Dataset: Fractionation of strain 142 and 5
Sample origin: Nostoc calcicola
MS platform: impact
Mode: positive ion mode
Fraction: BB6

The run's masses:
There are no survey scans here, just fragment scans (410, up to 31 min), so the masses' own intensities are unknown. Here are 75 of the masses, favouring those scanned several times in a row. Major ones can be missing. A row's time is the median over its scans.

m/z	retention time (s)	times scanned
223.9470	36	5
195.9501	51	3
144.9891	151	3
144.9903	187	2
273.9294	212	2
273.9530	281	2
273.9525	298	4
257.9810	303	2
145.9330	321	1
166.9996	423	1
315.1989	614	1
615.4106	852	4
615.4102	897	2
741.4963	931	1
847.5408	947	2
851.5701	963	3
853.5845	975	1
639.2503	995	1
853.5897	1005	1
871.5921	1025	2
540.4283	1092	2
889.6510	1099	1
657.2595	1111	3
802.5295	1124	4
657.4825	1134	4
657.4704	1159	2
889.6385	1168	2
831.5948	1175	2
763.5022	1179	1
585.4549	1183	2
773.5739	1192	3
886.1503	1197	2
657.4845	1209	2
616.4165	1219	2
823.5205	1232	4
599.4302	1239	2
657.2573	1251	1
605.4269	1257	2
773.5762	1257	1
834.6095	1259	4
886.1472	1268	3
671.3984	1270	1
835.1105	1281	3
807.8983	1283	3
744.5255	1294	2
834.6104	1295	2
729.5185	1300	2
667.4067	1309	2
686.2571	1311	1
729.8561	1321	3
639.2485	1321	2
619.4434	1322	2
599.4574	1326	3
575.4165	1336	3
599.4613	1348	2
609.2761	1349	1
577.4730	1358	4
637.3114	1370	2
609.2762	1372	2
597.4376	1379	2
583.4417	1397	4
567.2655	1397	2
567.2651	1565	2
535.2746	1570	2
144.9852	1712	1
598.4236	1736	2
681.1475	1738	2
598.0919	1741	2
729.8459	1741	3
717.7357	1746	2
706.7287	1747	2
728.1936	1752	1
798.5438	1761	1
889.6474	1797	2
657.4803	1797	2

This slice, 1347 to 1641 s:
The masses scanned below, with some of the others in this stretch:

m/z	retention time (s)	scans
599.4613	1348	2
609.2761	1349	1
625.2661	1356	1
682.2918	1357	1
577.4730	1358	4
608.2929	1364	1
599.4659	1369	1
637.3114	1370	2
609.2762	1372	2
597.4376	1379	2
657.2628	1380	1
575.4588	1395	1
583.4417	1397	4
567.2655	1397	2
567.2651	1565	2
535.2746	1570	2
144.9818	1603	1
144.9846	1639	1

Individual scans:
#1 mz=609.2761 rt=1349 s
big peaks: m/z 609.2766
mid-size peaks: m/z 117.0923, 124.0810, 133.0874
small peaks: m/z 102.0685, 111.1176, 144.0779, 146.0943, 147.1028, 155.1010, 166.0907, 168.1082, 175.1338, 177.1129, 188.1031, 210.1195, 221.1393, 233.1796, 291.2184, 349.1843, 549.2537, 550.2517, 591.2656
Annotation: Neutral losses: C2H4O2 to 549.2537. Fragments with one fitting formula: 111.1176 C8H15+. No formula scored well. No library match.

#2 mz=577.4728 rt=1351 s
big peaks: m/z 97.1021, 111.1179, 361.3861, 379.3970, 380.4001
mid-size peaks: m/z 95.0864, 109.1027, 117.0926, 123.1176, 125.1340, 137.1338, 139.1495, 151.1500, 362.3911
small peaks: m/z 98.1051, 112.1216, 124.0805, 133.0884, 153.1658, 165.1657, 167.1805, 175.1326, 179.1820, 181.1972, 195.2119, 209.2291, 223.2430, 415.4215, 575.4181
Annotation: Level 2: C32H64O8 | [M+H]+ | C(CCCCCCCCCCCC(C)O)CCCCCCCCCC(O)CCOC1OC(CO)C(O)C(O)C1O Chain, branch and double-bond positions are not determined. Belongs to Fatty Acyls.
Annotated peaks: m/z 415.4215 C26H55O3+; m/z 379.3970 C26H51O+; m/z 223.2430 C16H31+; m/z 209.2291 C15H29+; m/z 195.2119 C14H27+; m/z 181.1972 C13H25+; m/z 179.1820 C13H23+; m/z 167.1805 C12H23+; m/z 165.1657 C12H21+; m/z 153.1658 C11H21+; m/z 151.1500 C11H19+; m/z 139.1495 C10H19+; m/z 137.1338 C10H17+; m/z 125.1340 C9H17+; m/z 123.1176 C9H15+; m/z 111.1179 C8H15+; m/z 109.1027 C8H13+; m/z 97.1021 C7H13+; m/z 95.0864 C7H11+

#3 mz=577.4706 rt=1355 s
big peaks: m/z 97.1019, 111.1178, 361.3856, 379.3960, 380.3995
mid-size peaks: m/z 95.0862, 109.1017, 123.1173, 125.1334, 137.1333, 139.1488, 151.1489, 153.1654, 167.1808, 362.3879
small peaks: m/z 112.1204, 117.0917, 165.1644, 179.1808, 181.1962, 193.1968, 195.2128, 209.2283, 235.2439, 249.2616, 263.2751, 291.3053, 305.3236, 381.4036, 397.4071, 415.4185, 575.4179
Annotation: [M+H]+ of C32H64O8; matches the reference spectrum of CC(O)CCCCCCCCCCCCCCCCCCCCCC(O)CCOC1OC(CO)C(O)C(O)C1O. The spectrum does not place double bonds or branches. Belongs to Lipids and lipid-like molecules > Fatty Acyls.
Annotated peaks: m/z 415.4185 C26H55O3+; m/z 397.4071 C26H53O2+; m/z 379.3960 C26H51O+; m/z 305.3236 C22H41+; m/z 291.3053 C21H39+; m/z 263.2751 C19H35+; m/z 249.2616 C18H33+; m/z 235.2439 C17H31+; m/z 209.2283 C15H29+; m/z 195.2128 C14H27+; m/z 193.1968 C14H25+; m/z 181.1962 C13H25+; m/z 179.1808 C13H23+; m/z 167.1808 C12H23+; m/z 165.1644 C12H21+; m/z 153.1654 C11H21+; m/z 151.1489 C11H19+; m/z 139.1488 C10H19+; m/z 137.1333 C10H17+; m/z 125.1334 C9H17+; m/z 123.1173 C9H15+; m/z 111.1178 C8H15+; m/z 109.1017 C8H13+; m/z 97.1019 C7H13+; m/z 95.0862 C7H11+

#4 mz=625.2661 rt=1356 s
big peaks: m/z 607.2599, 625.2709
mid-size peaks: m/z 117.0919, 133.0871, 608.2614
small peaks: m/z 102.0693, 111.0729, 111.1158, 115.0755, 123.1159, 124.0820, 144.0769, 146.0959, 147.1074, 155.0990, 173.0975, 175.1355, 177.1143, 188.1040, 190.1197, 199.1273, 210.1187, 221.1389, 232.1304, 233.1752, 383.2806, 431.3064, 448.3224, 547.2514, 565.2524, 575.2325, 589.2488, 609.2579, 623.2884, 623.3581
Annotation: Ion formula probably C35H37N4O7+. This scan alone may not settle the call.
Annotated peaks: m/z 625.2709 precursor; m/z 607.2599 C35H35N4O6+ (loss of H2O); m/z 589.2488 C35H33N4O5+ (loss of 2 H2O); m/z 575.2325 C34H31N4O5+; m/z 565.2524 C33H33N4O5+ (loss of C2H4O2); m/z 547.2514 C31H35N2O7+ (loss of C4H2N2); m/z 190.1197 C7H16N3O3+; m/z 188.1040 C7H14N3O3+; m/z 173.0975 C12H13O+; m/z 117.0919 C6H13O2+; m/z 115.0755 C6H11O2+

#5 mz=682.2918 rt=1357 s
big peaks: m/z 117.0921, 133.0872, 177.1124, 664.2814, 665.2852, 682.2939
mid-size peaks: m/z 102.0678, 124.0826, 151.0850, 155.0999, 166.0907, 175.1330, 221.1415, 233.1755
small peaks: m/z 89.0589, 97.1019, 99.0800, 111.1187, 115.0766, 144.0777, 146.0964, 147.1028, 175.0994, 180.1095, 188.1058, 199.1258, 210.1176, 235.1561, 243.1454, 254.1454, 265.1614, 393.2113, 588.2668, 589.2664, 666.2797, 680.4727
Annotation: Ion C34H41FN5O9+; neutral C34H40FN5O9, RDBE 17; structure open.
Annotated peaks: m/z 682.2939 precursor; m/z 664.2814 C34H39FN5O8+ (loss of H2O); m/z 243.1454 C10H19N4O3+; m/z 147.1028 C7H15O3+; m/z 146.0964 C10H12N+; m/z 117.0921 C6H13O2+; m/z 115.0766 C6H11O2+; m/z 111.1187 C8H15+; m/z 102.0678 C3H8N3O+; m/z 97.1019 C7H13+

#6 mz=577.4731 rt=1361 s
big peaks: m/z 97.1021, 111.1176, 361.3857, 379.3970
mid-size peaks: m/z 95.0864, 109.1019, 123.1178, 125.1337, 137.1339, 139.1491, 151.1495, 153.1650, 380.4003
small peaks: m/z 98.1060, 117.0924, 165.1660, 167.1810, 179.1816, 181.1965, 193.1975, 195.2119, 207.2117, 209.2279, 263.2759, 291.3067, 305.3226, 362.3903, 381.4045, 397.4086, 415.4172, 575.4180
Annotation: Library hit: CC(O)CCCCCCCCCCCCCCCCCCCCCC(O)CCOC1OC(CO)C(O)C(O)C1O; C32H64O8; [M+H]+. Branching and double-bond position are not determined by this spectrum. Class: Lipids and lipid-like molecules / Fatty Acyls.
Annotated peaks: m/z 415.4172 C26H55O3+; m/z 397.4086 C26H53O2+; m/z 379.3970 C26H51O+; m/z 305.3226 C22H41+; m/z 291.3067 C21H39+; m/z 263.2759 C19H35+; m/z 209.2279 C15H29+; m/z 207.2117 C15H27+; m/z 195.2119 C14H27+; m/z 193.1975 C14H25+; m/z 181.1965 C13H25+; m/z 179.1816 C13H23+; m/z 167.1810 C12H23+; m/z 165.1660 C12H21+; m/z 153.1650 C11H21+; m/z 151.1495 C11H19+; m/z 139.1491 C10H19+; m/z 137.1339 C10H17+; m/z 125.1337 C9H17+; m/z 123.1178 C9H15+; m/z 111.1176 C8H15+; m/z 109.1019 C8H13+; m/z 97.1021 C7H13+; m/z 95.0864 C7H11+

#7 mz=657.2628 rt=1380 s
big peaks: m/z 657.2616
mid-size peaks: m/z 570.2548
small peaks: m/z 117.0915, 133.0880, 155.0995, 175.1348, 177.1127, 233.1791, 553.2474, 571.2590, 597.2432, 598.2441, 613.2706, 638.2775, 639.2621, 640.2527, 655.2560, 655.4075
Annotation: Neutral losses: CO2 to 613.2706, C2H4O2 to 597.2432. No formula scored well. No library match.

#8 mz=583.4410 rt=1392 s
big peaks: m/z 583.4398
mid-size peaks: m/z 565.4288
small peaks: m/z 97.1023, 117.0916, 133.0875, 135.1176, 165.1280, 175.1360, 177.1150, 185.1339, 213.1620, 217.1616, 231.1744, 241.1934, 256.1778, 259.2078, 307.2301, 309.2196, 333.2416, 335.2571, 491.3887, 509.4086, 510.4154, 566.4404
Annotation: Neutral losses: H2O to 565.4288. Fragments with one fitting formula: 97.1023 C7H13+. Candidate ion formulas, none certain: C32H59N2O7+, score 0.16. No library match.

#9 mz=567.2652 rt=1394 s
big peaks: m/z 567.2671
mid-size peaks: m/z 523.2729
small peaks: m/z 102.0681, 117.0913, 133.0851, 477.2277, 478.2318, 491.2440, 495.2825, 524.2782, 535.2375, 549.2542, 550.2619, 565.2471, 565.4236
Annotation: Neutral losses: H2O to 549.2542, CH4O to 535.2375, CO2 to 523.2729. No formula scored well. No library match.

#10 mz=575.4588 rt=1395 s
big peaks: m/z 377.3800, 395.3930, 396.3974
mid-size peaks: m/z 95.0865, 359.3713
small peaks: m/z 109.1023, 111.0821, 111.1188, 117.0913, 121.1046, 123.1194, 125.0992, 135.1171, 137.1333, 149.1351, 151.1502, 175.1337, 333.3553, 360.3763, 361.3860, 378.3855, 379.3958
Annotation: Neutral losses: C6H12O6 to 395.3930. Fragments with one fitting formula: 111.1188 C8H15+, 109.1023 C8H13+. No formula scored well. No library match.

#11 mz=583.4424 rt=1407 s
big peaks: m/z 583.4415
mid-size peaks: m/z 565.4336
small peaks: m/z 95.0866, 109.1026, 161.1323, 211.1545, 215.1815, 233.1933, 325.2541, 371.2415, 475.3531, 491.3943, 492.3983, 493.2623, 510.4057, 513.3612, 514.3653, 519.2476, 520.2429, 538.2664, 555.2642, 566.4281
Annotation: Neutral losses: H2O to 565.4336. Fragments with one fitting formula: 109.1026 C8H13+, 95.0866 C7H11+. No formula scored well. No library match.

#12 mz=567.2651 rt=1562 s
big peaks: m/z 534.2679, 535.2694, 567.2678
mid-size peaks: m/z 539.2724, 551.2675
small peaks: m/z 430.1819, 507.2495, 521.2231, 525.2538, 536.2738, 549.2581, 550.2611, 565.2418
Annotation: Neutral losses: CO to 539.2724. Candidate ion formulas, none certain: C32H39O9+, score 0.59. Top candidate: [M+H]+ of C32H38O9. If C32H39O9+: fragment formulas: 549.2581 C32H37O8+, 539.2724 C31H39O8+. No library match.

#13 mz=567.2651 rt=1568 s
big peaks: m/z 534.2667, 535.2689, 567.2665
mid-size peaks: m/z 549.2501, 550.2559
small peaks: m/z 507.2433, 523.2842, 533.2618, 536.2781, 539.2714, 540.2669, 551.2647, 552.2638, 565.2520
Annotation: Candidate ion formulas, none certain: C32H39O9+, score 0.14. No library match.

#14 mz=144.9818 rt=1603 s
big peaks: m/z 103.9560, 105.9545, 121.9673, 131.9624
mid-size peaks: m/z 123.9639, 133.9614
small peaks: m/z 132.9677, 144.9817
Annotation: Reads as inorganic or metal-containing ion.

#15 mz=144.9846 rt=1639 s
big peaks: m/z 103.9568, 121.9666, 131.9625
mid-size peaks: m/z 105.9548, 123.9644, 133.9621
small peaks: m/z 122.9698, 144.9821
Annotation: Reads as inorganic or metal-containing ion.

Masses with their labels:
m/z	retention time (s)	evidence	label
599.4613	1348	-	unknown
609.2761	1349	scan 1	unknown
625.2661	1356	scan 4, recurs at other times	tentatively C35H37N4O7+ (perhaps background, or a peak's tail)
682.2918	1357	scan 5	C34H41FN5O9+
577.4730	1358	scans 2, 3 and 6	putatively CC(O)CCCCCCCCCCCCCCCCCCCCCC(O)CCOC1OC(CO)C(O)C(O)C1O or an isomer, C32H64O8 [M+H]+
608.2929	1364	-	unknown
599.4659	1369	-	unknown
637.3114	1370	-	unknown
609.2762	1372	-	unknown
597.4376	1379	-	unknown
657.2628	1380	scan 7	unknown
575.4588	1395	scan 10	unknown
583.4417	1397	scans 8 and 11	unknown
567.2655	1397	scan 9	unknown
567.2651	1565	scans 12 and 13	unknown
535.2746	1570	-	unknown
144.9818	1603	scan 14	probably an inorganic or metal-containing ion
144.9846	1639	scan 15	probably an inorganic or metal-containing ion